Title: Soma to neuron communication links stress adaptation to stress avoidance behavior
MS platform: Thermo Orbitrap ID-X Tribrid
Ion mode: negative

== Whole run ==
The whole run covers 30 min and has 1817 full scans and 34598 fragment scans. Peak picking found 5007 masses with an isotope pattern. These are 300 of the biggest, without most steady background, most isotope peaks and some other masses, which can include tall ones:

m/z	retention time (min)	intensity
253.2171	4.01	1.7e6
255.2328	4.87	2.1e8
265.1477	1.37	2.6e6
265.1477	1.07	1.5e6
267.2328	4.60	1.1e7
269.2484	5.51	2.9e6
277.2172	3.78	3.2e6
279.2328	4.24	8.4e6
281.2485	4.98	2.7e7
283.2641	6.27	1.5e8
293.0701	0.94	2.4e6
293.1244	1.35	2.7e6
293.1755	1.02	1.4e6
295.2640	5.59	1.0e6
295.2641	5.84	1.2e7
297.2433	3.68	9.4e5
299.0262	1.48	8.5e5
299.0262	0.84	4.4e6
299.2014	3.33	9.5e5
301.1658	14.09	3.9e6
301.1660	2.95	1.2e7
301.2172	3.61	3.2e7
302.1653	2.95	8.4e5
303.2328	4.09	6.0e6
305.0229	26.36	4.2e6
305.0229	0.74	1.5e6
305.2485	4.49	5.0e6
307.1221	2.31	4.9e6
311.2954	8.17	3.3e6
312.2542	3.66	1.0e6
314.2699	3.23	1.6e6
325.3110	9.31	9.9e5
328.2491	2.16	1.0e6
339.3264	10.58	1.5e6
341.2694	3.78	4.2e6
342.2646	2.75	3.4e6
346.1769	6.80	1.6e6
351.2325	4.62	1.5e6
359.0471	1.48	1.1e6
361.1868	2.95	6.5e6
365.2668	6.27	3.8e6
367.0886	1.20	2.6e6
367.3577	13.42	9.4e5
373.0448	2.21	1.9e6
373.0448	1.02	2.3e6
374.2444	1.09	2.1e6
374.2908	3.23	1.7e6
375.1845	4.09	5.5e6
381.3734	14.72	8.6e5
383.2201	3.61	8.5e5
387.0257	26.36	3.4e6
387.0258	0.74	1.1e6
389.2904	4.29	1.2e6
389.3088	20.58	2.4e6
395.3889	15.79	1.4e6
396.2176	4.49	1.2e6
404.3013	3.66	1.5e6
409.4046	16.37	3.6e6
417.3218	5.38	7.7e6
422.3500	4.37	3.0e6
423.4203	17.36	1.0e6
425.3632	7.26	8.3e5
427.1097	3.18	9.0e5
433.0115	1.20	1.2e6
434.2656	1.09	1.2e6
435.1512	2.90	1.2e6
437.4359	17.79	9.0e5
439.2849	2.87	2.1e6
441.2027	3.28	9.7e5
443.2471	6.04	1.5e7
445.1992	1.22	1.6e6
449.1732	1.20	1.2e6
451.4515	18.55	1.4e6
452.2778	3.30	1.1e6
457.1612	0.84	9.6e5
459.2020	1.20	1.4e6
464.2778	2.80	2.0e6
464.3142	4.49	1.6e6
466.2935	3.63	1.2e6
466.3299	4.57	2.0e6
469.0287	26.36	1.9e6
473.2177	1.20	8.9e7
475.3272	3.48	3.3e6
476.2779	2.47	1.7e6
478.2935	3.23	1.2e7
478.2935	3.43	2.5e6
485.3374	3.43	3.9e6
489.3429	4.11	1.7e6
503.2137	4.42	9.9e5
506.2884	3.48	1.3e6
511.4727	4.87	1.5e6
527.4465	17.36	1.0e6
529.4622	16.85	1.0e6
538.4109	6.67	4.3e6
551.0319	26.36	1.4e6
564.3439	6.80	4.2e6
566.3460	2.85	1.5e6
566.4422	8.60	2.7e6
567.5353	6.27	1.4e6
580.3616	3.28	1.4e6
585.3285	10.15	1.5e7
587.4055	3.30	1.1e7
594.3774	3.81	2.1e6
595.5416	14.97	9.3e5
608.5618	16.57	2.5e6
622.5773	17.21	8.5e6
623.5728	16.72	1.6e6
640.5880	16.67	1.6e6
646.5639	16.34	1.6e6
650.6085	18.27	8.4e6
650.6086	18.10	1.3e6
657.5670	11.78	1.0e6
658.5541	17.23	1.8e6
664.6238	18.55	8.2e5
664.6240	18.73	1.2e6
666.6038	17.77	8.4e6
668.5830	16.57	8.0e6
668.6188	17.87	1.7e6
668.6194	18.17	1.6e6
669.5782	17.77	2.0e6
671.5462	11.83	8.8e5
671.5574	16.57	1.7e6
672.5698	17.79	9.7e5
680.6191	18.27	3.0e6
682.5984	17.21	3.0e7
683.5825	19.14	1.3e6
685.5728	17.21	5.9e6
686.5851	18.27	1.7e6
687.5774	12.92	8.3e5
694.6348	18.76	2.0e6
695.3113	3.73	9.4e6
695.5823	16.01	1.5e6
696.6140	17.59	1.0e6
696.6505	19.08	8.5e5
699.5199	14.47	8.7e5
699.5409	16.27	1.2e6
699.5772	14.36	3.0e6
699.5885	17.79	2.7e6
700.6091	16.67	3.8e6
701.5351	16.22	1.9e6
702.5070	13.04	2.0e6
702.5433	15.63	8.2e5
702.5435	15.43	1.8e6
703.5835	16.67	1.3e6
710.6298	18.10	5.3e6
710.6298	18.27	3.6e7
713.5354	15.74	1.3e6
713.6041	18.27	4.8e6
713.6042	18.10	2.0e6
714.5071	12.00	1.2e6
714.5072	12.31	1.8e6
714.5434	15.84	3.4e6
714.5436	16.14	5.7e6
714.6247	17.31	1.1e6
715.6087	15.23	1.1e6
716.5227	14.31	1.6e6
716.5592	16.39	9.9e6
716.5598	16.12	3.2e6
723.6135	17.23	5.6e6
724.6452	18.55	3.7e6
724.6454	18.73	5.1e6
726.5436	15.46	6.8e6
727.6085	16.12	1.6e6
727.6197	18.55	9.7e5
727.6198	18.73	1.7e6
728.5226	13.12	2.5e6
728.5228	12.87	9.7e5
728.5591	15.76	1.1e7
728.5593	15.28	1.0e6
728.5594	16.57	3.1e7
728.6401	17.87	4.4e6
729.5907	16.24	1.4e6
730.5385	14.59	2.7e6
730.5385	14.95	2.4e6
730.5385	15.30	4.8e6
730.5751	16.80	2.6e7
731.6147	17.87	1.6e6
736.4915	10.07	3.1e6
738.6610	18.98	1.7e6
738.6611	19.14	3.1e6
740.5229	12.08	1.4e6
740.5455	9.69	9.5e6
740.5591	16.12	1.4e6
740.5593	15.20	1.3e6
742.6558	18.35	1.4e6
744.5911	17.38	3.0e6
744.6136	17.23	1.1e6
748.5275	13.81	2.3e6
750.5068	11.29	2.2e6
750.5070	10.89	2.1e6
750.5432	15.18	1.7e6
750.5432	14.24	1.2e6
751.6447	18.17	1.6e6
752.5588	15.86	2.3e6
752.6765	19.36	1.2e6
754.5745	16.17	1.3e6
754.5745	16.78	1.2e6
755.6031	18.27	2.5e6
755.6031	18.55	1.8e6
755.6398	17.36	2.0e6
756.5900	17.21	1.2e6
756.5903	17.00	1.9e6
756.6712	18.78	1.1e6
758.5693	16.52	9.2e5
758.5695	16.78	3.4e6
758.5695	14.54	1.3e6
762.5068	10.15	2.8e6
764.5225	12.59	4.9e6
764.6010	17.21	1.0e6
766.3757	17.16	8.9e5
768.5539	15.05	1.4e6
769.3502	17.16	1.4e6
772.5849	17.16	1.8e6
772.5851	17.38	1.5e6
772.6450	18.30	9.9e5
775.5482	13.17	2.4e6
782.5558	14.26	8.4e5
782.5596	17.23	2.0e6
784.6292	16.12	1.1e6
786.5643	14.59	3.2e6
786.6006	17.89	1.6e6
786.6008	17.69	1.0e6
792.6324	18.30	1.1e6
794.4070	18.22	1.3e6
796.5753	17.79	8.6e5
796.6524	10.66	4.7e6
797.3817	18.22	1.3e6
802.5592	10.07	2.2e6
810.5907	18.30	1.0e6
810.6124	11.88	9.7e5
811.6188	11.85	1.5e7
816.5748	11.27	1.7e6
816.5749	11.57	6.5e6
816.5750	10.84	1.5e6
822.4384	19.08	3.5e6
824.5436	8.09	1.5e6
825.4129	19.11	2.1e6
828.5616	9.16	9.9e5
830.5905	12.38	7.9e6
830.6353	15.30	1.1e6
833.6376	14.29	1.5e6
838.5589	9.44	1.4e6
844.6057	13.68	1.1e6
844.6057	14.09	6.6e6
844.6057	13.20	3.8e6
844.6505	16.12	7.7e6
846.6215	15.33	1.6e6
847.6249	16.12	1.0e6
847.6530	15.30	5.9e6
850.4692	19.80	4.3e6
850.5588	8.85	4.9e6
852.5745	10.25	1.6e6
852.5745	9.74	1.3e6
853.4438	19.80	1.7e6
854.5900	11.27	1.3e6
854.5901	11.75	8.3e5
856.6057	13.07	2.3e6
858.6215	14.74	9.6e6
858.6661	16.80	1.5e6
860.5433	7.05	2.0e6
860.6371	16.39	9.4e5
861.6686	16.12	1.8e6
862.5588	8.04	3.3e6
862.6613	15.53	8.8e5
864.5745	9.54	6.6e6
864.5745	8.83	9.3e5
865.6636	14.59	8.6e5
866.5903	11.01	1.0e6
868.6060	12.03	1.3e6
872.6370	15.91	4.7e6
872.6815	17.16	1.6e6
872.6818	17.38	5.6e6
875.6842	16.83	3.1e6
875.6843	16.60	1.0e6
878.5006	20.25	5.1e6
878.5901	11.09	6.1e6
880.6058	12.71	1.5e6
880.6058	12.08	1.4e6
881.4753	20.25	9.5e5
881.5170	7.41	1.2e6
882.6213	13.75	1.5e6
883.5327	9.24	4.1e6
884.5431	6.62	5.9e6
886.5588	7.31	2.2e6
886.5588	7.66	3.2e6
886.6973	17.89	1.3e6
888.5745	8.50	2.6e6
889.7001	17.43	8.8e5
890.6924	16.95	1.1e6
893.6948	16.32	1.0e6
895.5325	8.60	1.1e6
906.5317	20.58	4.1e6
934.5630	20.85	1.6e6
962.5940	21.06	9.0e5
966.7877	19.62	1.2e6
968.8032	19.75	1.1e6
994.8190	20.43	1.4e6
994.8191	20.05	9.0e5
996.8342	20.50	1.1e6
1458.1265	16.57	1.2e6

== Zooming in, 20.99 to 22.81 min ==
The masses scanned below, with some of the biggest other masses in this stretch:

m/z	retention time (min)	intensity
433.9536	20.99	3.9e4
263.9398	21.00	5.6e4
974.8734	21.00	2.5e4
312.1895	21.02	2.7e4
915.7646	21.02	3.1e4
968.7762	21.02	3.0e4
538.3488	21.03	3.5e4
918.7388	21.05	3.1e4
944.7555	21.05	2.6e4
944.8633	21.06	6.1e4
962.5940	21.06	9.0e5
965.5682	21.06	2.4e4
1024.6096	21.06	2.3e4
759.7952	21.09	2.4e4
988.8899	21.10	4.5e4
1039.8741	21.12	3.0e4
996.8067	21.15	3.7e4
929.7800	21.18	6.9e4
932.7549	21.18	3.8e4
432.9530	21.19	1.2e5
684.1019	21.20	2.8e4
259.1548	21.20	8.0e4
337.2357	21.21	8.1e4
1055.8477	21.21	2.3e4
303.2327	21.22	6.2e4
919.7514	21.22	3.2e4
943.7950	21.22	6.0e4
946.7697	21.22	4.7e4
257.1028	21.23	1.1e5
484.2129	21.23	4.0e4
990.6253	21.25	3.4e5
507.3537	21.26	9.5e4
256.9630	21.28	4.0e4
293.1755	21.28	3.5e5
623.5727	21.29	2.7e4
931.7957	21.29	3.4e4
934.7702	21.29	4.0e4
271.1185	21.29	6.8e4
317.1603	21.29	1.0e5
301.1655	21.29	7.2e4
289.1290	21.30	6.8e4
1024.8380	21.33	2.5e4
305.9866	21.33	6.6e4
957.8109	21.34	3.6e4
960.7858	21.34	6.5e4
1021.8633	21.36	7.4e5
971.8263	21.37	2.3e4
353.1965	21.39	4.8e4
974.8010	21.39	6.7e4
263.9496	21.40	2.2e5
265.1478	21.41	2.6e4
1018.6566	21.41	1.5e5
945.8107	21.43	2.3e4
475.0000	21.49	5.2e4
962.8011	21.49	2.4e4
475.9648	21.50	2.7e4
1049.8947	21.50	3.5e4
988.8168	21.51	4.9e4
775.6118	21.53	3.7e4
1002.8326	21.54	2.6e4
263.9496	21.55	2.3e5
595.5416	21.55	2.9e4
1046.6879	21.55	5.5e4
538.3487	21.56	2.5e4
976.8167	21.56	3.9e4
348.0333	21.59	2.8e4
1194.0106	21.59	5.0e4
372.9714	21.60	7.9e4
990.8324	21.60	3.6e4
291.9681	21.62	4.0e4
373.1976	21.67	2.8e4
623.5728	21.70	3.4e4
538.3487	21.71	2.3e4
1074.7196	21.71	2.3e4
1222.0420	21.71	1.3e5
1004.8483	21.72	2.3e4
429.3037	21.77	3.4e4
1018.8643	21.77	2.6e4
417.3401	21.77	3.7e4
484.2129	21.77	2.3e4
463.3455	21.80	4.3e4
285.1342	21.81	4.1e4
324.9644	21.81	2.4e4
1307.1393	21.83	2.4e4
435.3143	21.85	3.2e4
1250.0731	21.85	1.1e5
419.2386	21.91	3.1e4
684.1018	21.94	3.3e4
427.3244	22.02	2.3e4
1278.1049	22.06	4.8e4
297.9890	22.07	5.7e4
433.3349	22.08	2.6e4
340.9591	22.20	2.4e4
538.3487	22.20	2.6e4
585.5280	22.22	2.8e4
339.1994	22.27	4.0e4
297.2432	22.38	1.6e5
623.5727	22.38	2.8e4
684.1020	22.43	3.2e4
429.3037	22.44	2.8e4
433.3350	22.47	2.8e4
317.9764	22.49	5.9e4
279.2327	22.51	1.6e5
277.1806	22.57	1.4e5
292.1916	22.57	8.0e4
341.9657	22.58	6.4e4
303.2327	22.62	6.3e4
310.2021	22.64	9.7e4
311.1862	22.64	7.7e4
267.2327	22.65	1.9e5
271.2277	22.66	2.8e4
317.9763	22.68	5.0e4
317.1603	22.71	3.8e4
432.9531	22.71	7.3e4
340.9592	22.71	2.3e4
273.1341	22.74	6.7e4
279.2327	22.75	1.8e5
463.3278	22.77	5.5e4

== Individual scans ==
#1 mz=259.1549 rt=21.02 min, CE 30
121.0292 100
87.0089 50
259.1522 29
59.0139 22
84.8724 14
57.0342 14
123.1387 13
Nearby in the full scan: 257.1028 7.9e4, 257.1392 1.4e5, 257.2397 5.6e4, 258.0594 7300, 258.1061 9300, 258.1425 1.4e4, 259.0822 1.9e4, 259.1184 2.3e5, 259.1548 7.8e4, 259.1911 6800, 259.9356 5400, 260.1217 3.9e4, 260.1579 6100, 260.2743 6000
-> Composition C13H23O5-; not identified further.
Peak formulas, by exact mass:
  57.0342 = C3H5O-
  59.0139 = C2H3O2-
  87.0089 = C3H3O3-
  121.0292 = C7H5O2-
  259.1522 = precursor

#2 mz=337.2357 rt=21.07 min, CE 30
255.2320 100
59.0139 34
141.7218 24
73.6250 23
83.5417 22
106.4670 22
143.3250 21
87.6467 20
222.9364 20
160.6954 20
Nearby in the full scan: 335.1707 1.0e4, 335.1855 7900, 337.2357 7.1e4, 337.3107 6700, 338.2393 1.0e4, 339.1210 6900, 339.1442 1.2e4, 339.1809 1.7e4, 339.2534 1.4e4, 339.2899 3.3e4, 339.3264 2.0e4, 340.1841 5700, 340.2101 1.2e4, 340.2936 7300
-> Composition C18H34NaO4-; not identified further. This ion alone may not settle the call. Much of the strong signal is not assigned to this ion.

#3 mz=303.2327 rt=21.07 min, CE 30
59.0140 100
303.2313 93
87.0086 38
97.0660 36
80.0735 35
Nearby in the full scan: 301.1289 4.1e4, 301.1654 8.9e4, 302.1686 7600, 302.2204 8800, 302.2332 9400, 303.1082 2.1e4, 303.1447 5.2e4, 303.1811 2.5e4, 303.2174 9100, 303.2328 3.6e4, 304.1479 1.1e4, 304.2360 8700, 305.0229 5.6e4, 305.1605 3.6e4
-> Ion C20H31O2-, likely [M-H]- of C20H32O2; structure open. The spectrum may be mixed.
Peak formulas, by exact mass:
  59.0140 = C2H3O2-
  97.0660 = C6H9O-
  303.2313 = precursor

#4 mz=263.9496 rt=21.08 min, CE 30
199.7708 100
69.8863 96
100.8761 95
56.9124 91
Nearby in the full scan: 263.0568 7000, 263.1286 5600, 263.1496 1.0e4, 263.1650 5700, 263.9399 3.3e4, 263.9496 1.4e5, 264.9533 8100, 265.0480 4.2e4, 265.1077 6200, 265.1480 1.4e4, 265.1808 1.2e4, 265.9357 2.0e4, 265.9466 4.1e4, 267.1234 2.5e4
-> Likely inorganic or metal-containing ion.

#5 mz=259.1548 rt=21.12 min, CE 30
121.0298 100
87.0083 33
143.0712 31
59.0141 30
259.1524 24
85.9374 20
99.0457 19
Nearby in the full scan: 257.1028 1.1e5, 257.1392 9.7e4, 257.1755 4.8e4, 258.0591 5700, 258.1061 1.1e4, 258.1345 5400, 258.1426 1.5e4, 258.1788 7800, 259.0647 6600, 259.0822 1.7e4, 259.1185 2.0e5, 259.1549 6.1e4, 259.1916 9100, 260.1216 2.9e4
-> Composition C13H23O5-; not identified further.
Peak formulas, by exact mass:
  59.0141 = C2H3O2-
  87.0083 = C3H3O3-
  99.0457 = C5H7O2-
  121.0298 = C7H5O2-
  143.0712 = C7H11O3-
  259.1524 = precursor

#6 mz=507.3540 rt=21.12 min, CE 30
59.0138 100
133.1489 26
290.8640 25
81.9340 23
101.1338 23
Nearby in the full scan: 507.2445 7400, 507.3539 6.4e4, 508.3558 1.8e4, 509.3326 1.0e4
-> Candidate ion formulas, none certain: C26H51O9-, score 0.35. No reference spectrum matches.

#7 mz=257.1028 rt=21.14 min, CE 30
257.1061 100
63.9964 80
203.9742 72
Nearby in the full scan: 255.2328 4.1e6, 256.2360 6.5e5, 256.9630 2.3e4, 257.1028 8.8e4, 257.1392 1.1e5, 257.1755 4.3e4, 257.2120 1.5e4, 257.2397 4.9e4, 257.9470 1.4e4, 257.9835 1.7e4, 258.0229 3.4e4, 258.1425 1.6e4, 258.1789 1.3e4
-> Ion formula probably C12H17O6-. A better scan would help confirm this. The spectrum may be mixed.
Peak formulas, by exact mass:
  63.9964 = C4O-•

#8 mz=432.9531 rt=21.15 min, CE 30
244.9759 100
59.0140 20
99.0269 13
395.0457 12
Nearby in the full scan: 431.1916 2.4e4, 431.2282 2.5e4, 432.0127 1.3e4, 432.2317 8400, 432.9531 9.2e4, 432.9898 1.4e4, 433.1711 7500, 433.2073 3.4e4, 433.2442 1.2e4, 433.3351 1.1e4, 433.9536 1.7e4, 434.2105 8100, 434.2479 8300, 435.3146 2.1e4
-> Likely inorganic or metal-containing ion. A better scan would help confirm this.

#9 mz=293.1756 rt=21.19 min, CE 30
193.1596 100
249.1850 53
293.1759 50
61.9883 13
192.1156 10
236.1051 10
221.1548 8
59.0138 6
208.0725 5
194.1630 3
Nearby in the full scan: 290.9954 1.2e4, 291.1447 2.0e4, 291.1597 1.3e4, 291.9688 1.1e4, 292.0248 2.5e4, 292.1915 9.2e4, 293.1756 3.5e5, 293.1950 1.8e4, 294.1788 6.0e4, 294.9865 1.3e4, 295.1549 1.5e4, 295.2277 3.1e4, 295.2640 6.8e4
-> Composition C17H25O4-; not identified further.
Peak formulas, by exact mass:
  59.0138 = C2H3O2-
  192.1156 = C12H16O2-•
  193.1596 = C13H21O-
  221.1548 = C14H21O2- (loss of C3H4O2)
  249.1850 = C16H25O2- (loss of CO2)
  293.1759 = precursor

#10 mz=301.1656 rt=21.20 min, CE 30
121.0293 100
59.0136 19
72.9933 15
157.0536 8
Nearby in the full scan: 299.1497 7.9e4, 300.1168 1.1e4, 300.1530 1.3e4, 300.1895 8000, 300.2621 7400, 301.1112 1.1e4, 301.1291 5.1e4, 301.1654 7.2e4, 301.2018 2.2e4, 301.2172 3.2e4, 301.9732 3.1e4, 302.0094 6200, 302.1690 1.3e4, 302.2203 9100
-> Composition C15H25O6-; not identified further.
Peak formulas, by exact mass:
  59.0136 = C2H3O2-
  72.9933 = C2HO3-
  121.0293 = C7H5O2-

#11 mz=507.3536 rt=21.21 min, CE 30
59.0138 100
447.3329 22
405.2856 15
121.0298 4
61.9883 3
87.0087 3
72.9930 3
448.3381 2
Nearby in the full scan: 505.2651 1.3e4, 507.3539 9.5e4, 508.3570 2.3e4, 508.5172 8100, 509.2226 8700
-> Precursor ion composition C26H51O9-; no structure assigned.
Peak formulas, by exact mass:
  59.0138 = C2H3O2-
  121.0298 = C7H5O2-
  405.2856 = C21H41O7-
  447.3329 = C24H47O7- (loss of C2H4O2)

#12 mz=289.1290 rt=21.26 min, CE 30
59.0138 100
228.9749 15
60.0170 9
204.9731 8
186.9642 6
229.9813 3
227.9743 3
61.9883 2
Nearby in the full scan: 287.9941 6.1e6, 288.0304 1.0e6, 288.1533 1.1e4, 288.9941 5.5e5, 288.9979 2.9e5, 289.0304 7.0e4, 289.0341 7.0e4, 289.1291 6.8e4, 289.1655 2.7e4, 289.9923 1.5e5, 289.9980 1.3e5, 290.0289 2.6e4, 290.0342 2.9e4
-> Composition C13H21O7-; not identified further. This ion alone may not settle the call.
Peak formulas, by exact mass:
  59.0138 = C2H3O2-

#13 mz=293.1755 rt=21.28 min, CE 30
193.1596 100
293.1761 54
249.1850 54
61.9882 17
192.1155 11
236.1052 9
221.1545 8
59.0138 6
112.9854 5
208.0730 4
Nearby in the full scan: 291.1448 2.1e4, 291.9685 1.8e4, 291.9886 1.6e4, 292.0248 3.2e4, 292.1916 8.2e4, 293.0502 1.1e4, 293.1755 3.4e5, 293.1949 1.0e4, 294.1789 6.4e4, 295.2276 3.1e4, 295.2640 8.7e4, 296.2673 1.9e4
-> Composition C17H25O4-; not identified further.
Peak formulas, by exact mass:
  59.0138 = C2H3O2-
  192.1155 = C12H16O2-•
  193.1596 = C13H21O-
  221.1545 = C14H21O2- (loss of C3H4O2)
  249.1850 = C16H25O2- (loss of CO2)
  293.1761 = precursor

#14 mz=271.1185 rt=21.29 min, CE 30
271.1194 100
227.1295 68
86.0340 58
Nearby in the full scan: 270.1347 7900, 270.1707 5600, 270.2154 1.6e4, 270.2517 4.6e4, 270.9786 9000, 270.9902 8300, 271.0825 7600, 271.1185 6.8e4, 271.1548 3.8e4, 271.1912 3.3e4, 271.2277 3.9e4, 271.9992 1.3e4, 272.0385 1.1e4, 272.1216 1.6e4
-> Ion formula probably C13H19O6-. A better scan would help confirm this. The spectrum may be mixed.
Peak formulas, by exact mass:
  227.1295 = C12H19O4- (loss of CO2)
  271.1194 = precursor

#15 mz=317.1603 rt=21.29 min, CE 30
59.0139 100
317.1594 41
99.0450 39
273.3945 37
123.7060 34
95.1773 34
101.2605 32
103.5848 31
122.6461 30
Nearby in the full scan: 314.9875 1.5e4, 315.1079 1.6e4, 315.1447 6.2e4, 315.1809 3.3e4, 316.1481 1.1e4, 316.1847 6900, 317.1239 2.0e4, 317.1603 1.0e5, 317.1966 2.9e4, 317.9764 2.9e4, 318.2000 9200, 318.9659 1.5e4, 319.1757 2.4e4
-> Ion formula probably C15H25O7-. Much of the strong signal is not assigned to this ion.

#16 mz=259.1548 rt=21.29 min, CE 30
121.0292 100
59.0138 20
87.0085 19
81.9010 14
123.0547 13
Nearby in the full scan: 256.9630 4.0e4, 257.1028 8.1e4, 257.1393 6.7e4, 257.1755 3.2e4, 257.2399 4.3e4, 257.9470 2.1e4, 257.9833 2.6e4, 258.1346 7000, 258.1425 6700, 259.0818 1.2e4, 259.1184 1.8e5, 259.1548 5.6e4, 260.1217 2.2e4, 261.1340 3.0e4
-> Composition C13H23O5-; not identified further.
Peak formulas, by exact mass:
  59.0138 = C2H3O2-
  87.0085 = C3H3O3-
  121.0292 = C7H5O2-

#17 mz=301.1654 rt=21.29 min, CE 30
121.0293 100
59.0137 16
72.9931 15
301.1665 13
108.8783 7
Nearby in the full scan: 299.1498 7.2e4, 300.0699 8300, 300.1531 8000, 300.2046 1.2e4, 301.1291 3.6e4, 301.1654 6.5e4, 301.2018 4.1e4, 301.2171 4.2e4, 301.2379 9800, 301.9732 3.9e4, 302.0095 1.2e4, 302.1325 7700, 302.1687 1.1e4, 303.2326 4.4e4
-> Composition C15H25O6-; not identified further.
Peak formulas, by exact mass:
  59.0137 = C2H3O2-
  72.9931 = C2HO3-
  121.0293 = C7H5O2-
  301.1665 = precursor

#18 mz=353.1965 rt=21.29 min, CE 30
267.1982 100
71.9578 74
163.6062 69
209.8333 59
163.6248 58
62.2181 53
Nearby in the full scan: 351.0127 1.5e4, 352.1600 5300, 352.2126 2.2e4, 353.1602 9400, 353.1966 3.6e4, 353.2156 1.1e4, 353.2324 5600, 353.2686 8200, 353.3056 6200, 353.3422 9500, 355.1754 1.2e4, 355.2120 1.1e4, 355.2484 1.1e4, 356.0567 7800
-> Ion formula probably C19H29O6-. Much of the strong signal is not assigned to this ion. The spectrum may be mixed.

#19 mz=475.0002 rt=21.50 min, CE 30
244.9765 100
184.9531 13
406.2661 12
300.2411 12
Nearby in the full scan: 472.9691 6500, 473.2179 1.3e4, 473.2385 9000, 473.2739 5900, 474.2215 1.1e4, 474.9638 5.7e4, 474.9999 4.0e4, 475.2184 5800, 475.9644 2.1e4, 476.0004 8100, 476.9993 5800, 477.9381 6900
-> Likely inorganic or metal-containing ion. The spectrum may be mixed.

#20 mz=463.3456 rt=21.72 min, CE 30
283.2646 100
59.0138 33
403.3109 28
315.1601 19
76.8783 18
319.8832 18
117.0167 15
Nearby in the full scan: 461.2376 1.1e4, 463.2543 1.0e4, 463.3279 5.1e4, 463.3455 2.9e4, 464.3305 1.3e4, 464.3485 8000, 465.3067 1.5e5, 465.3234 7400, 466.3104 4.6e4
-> Candidate ion formulas, none certain: C25H51O5S-, score 0.26. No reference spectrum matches. The spectrum may be mixed.

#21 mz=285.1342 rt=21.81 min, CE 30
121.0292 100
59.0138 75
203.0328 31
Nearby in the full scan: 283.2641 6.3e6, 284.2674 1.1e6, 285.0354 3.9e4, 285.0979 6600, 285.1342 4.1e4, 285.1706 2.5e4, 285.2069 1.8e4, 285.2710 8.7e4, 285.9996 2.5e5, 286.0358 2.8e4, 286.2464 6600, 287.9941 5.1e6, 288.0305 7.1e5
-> Ion formula probably C14H21O6-. The spectrum may be mixed.
Peak formulas, by exact mass:
  59.0138 = C2H3O2-
  121.0292 = C7H5O2-

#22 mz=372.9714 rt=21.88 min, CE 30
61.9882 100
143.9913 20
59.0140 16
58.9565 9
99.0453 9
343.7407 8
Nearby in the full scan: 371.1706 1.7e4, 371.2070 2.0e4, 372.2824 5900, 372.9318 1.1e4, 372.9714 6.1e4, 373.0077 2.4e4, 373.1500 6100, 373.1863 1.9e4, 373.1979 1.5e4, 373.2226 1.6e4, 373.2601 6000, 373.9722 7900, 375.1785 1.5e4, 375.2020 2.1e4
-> Formula: undetermined. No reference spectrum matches. The spectrum may be mixed.

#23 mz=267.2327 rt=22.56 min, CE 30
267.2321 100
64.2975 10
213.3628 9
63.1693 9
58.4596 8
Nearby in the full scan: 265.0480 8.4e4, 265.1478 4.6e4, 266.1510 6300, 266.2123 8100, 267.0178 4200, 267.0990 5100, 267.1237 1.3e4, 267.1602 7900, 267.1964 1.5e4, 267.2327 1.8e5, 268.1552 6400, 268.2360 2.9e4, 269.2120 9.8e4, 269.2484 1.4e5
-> Ion formula probably C17H31O2-. A better scan would help confirm this.

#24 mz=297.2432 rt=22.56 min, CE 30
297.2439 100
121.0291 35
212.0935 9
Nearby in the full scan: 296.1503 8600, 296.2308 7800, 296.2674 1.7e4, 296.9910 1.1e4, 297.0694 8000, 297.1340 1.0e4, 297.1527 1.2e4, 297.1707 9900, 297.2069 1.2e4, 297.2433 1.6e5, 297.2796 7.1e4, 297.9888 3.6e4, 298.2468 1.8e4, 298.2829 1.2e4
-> Ion formula probably C18H33O3-. A better scan would help confirm this. The spectrum may be mixed.

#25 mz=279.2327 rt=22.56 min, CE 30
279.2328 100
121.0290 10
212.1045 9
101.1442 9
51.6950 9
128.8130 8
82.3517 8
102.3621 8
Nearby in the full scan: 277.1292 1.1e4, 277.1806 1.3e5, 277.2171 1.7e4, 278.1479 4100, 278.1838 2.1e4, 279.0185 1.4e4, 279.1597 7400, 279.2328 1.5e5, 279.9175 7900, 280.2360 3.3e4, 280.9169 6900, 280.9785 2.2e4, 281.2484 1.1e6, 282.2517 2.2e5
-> Composition C18H31O2-; not identified further. A better scan would help confirm this.

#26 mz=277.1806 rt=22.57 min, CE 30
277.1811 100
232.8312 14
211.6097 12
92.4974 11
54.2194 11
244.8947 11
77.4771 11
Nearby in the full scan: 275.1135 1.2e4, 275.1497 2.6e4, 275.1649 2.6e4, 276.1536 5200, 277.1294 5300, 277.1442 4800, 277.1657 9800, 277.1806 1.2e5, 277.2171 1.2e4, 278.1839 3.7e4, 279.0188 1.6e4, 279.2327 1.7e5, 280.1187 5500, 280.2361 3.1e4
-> Ion formula probably C17H25O3-. A better scan would help confirm this.

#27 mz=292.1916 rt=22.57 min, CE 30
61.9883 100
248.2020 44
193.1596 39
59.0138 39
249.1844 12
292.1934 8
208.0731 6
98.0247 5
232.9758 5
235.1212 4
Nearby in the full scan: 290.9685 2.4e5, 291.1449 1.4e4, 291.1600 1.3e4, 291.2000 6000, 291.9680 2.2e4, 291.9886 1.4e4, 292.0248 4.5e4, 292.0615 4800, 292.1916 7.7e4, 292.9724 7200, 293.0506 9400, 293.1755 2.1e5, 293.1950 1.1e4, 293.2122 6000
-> Ion formula probably C17H26NO3-. This ion alone may not settle the call. The spectrum may be mixed.
Peak formulas, by exact mass:
  59.0138 = C2H3O2-
  98.0247 = C4H4NO2-
  193.1596 = C13H21O- (loss of C4H5NO2)
  248.2020 = C16H26NO- (loss of CO2)
  292.1934 = precursor

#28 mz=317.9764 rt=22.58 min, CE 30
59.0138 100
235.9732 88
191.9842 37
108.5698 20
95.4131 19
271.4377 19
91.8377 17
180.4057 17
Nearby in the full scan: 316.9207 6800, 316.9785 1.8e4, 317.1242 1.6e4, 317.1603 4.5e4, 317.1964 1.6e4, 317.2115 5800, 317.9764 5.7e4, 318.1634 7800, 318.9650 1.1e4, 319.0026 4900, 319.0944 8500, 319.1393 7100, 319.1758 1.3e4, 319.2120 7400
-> Reads as salt cluster ion (C6H11NO8PNaK-). A better scan would help confirm this.

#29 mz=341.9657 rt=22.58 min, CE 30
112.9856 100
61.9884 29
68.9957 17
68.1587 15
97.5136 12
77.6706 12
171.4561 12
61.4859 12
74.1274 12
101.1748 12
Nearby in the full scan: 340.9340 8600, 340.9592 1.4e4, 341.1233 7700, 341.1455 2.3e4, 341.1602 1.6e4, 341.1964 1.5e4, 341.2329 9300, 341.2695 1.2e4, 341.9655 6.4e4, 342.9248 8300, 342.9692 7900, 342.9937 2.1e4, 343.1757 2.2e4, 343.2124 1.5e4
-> Likely inorganic or metal-containing ion. A better scan would help confirm this.

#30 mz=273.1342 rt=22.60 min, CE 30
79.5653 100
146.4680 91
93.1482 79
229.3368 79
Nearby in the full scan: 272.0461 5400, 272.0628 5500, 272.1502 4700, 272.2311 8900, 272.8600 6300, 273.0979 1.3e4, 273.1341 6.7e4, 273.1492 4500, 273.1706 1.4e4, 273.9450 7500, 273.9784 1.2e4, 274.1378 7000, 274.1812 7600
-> Ion formula probably C13H21O6-. A better scan would help confirm this. Much of the strong signal is not assigned to this ion.

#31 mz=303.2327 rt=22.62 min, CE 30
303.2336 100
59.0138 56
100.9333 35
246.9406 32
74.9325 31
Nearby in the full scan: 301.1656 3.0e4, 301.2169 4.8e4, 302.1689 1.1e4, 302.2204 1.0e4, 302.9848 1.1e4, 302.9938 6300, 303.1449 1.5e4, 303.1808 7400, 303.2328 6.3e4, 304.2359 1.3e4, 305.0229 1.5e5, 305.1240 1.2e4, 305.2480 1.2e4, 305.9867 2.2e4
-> Ion formula probably C20H31O2-. A better scan would help confirm this.

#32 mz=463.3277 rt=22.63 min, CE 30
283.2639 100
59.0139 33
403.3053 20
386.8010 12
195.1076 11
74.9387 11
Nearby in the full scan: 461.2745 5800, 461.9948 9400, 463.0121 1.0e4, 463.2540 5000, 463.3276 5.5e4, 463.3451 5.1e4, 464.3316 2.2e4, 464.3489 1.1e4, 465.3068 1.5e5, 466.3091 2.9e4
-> Ion formula probably C24H47O8-. This ion alone may not settle the call. The spectrum may be mixed.
Peak formulas, by exact mass:
  59.0139 = C2H3O2-
  283.2639 = C18H35O2-
  403.3053 = C22H43O6- (loss of C2H4O2)

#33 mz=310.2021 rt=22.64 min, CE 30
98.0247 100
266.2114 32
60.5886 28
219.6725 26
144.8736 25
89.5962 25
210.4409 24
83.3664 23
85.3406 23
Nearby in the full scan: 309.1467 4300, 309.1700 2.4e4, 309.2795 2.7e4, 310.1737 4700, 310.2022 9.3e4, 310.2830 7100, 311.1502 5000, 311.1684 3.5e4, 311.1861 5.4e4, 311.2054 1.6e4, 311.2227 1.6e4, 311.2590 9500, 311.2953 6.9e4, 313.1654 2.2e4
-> Composition C17H28NO4-; not identified further. Much of the strong signal is not assigned to this ion.

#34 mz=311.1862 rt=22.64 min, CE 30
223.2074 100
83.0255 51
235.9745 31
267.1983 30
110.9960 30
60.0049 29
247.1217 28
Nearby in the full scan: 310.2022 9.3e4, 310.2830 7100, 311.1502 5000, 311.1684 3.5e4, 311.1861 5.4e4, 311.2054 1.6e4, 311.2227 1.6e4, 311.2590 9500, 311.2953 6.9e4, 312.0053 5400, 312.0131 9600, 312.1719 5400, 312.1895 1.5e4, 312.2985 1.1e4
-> Ion formula probably C17H27O5-. The spectrum may be mixed.

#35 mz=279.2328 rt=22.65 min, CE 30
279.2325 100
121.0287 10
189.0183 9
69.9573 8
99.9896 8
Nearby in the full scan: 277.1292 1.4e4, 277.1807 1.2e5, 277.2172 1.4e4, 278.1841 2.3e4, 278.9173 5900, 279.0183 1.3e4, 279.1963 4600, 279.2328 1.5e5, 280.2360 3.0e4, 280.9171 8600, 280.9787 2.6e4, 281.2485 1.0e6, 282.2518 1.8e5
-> Composition C18H31O2-; not identified further. A better scan would help confirm this.

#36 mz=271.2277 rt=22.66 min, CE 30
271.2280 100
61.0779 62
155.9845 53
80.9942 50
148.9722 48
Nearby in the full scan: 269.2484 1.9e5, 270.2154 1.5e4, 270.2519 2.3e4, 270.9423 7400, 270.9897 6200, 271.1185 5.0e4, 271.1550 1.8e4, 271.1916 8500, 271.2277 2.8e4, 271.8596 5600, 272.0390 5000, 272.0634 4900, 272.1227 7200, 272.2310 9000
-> Ion formula probably C16H31O3-. A better scan would help confirm this. The spectrum may be mixed.

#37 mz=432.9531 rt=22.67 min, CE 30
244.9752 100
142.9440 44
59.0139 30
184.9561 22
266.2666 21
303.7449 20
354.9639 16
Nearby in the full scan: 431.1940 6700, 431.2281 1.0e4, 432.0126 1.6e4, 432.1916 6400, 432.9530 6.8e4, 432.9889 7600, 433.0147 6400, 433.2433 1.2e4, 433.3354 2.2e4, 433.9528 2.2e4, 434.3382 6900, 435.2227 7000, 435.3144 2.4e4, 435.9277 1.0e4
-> Likely inorganic or metal-containing ion.

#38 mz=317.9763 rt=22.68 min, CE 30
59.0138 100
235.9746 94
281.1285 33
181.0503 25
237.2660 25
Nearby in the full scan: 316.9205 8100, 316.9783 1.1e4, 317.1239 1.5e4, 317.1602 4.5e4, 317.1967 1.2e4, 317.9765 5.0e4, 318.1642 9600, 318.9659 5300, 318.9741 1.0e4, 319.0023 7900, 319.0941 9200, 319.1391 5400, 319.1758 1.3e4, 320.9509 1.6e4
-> Reads as salt cluster ion (C6H11NO8PNaK-). A better scan would help confirm this.

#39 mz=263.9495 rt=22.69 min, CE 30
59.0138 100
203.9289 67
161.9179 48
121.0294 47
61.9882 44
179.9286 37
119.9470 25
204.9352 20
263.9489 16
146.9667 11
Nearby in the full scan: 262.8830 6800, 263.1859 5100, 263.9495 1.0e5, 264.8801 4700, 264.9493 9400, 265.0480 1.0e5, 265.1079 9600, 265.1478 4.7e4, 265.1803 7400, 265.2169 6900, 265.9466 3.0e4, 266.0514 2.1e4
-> Precursor loses C2H4O2 to 203.9289. Formula: undetermined. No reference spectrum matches.

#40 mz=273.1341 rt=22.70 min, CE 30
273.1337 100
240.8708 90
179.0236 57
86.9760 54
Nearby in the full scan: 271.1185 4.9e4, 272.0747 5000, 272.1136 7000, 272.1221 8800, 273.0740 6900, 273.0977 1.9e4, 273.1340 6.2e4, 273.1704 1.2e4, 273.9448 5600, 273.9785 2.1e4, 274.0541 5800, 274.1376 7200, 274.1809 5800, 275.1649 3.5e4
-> Ion formula probably C13H21O6-. A better scan would help confirm this. Much of the strong signal is not assigned to this ion.

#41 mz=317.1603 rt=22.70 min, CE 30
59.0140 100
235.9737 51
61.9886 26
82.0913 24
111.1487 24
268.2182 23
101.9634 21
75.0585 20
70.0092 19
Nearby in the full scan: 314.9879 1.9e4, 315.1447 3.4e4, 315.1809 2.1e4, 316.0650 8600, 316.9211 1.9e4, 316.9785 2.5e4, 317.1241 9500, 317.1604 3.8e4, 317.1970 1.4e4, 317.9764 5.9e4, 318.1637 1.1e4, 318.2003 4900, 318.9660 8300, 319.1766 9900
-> Ion formula probably C15H25O7-. A better scan would help confirm this. Much of the strong signal is not assigned to this ion. The spectrum may be mixed.

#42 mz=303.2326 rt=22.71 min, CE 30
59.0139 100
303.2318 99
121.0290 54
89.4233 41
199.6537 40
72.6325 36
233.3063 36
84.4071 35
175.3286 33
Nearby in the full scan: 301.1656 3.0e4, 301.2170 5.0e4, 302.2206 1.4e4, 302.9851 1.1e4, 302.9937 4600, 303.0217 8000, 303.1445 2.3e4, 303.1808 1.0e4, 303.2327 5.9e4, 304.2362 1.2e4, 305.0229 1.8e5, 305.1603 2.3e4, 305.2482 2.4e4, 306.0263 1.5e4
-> Composition C20H31O2-; not identified further. A better scan would help confirm this.

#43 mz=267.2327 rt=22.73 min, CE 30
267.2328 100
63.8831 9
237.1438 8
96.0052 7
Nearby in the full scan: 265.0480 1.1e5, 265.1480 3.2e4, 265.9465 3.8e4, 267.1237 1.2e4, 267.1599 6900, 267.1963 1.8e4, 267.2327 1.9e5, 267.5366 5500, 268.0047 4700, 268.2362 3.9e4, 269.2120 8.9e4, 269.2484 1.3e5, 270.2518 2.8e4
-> Ion formula probably C17H31O2-. A better scan would help confirm this.

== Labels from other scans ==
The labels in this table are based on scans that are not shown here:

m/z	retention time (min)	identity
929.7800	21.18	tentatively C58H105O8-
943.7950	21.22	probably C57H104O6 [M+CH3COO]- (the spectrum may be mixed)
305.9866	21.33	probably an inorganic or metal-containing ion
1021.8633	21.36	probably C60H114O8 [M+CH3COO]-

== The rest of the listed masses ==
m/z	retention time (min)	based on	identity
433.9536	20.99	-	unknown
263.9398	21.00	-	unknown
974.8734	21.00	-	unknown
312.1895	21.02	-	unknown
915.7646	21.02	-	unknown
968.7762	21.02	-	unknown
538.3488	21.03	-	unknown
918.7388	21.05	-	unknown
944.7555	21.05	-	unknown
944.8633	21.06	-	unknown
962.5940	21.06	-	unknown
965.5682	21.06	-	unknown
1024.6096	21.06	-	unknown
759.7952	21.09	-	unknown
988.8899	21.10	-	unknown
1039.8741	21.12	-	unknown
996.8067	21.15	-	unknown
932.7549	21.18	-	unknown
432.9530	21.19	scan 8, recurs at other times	probably an inorganic or metal-containing ion (perhaps background, or a peak's tail)
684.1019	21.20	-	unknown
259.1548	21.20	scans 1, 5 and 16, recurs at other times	C13H23O5- (perhaps background, or a peak's tail)
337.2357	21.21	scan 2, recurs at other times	probably C18H34NaO4- (the spectrum may be mixed) (perhaps background, or a peak's tail)
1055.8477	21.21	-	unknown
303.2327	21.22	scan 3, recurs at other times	probably C20H32O2 [M-H]- (the spectrum may be mixed) (perhaps background, or a peak's tail)
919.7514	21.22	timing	probably [M+Cl]- of the molecule that gives 943.7950 (C57H104O6)
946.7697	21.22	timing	probably [M+NO3]- of the molecule that gives 943.7950 (C57H104O6)
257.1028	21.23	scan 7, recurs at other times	tentatively C12H17O6- (the spectrum may be mixed) (perhaps background, or a peak's tail)
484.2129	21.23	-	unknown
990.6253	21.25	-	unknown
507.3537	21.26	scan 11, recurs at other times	C26H51O9- (perhaps background, or a peak's tail)
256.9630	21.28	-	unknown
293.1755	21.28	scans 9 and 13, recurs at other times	C17H25O4- (perhaps background, or a peak's tail)
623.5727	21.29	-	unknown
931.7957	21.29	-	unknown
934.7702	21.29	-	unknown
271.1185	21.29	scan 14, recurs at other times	tentatively C13H19O6- (the spectrum may be mixed) (perhaps background, or a peak's tail)
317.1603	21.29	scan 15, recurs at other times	tentatively C15H25O7- (the spectrum may be mixed) (perhaps background, or a peak's tail)
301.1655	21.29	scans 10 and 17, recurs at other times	C15H25O6- (perhaps background, or a peak's tail)
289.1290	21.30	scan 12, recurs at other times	probably C13H21O7- (perhaps background, or a peak's tail)
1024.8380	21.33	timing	probably [M+NO3]- of the molecule that gives 1021.8633 (C60H114O8)
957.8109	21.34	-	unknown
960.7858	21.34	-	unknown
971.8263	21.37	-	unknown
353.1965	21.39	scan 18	tentatively C19H29O6- (the spectrum may be mixed)
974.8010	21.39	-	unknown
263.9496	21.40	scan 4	probably an inorganic or metal-containing ion
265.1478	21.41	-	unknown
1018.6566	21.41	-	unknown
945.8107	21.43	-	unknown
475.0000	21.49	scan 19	probably an inorganic or metal-containing ion
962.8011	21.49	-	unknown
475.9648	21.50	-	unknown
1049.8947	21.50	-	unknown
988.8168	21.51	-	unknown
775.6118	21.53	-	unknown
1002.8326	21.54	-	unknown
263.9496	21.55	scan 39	unknown
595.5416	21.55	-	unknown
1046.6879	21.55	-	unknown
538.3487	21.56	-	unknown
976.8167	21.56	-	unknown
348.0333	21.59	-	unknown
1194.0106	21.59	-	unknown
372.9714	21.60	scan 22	unknown
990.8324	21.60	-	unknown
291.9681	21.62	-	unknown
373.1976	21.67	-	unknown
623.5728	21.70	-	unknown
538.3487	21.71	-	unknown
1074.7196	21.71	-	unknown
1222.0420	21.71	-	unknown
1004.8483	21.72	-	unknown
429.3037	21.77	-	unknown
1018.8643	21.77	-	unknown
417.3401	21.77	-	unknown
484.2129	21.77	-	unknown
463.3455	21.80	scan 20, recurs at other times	unknown (perhaps background, or a peak's tail)
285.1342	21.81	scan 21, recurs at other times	tentatively C14H21O6- (the spectrum may be mixed) (perhaps background, or a peak's tail)
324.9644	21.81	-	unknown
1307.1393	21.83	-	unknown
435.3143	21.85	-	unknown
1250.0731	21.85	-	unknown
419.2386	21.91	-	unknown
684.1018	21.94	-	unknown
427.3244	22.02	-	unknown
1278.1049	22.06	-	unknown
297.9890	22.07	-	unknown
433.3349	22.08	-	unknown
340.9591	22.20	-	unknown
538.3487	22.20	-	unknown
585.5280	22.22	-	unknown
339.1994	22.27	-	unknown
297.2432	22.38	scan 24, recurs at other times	tentatively C18H33O3- (the spectrum may be mixed) (perhaps background, or a peak's tail)
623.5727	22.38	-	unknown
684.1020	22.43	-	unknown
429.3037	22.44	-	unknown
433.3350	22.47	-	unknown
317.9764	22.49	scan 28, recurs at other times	probably a salt cluster ion (perhaps background, or a peak's tail)
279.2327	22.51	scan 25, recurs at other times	probably C18H31O2- (perhaps background, or a peak's tail)
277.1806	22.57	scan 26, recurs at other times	tentatively C17H25O3- (perhaps background, or a peak's tail)
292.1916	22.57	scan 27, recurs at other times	tentatively C17H26NO3- (the spectrum may be mixed) (perhaps background, or a peak's tail)
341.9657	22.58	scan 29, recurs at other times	probably an inorganic or metal-containing ion (perhaps background, or a peak's tail)
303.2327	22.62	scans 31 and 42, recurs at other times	tentatively C20H31O2- (perhaps background, or a peak's tail)
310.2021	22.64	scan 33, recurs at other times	probably C17H28NO4- (the spectrum may be mixed) (perhaps background, or a peak's tail)
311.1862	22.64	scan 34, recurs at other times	tentatively C17H27O5- (the spectrum may be mixed) (perhaps background, or a peak's tail)
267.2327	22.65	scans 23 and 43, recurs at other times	tentatively C17H31O2- (perhaps background, or a peak's tail)
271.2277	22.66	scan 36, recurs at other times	tentatively C16H31O3- (the spectrum may be mixed) (perhaps background, or a peak's tail)
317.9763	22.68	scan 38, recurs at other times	probably a salt cluster ion (perhaps background, or a peak's tail)
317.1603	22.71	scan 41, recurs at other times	tentatively C15H25O7- (the spectrum may be mixed) (perhaps background, or a peak's tail)
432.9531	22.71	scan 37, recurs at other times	probably an inorganic or metal-containing ion (perhaps background, or a peak's tail)
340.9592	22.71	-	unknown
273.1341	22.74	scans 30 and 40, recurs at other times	tentatively C13H21O6- (the spectrum may be mixed) (perhaps background, or a peak's tail)
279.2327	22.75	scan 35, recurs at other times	probably C18H31O2- (perhaps background, or a peak's tail)
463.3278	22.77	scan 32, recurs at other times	tentatively C24H47O8- (the spectrum may be mixed) (perhaps background, or a peak's tail)

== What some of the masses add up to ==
- At 21.22 min, 3 masses probably come from one molecule, C57H104O6: 943.7950 [M+CH3COO]-, 919.7514 [M+Cl]- and 946.7697 [M+NO3]-.
- At 21.36 min, 2 masses probably come from one molecule, C60H114O8: 1021.8633 [M+CH3COO]- and 1024.8380 [M+NO3]-.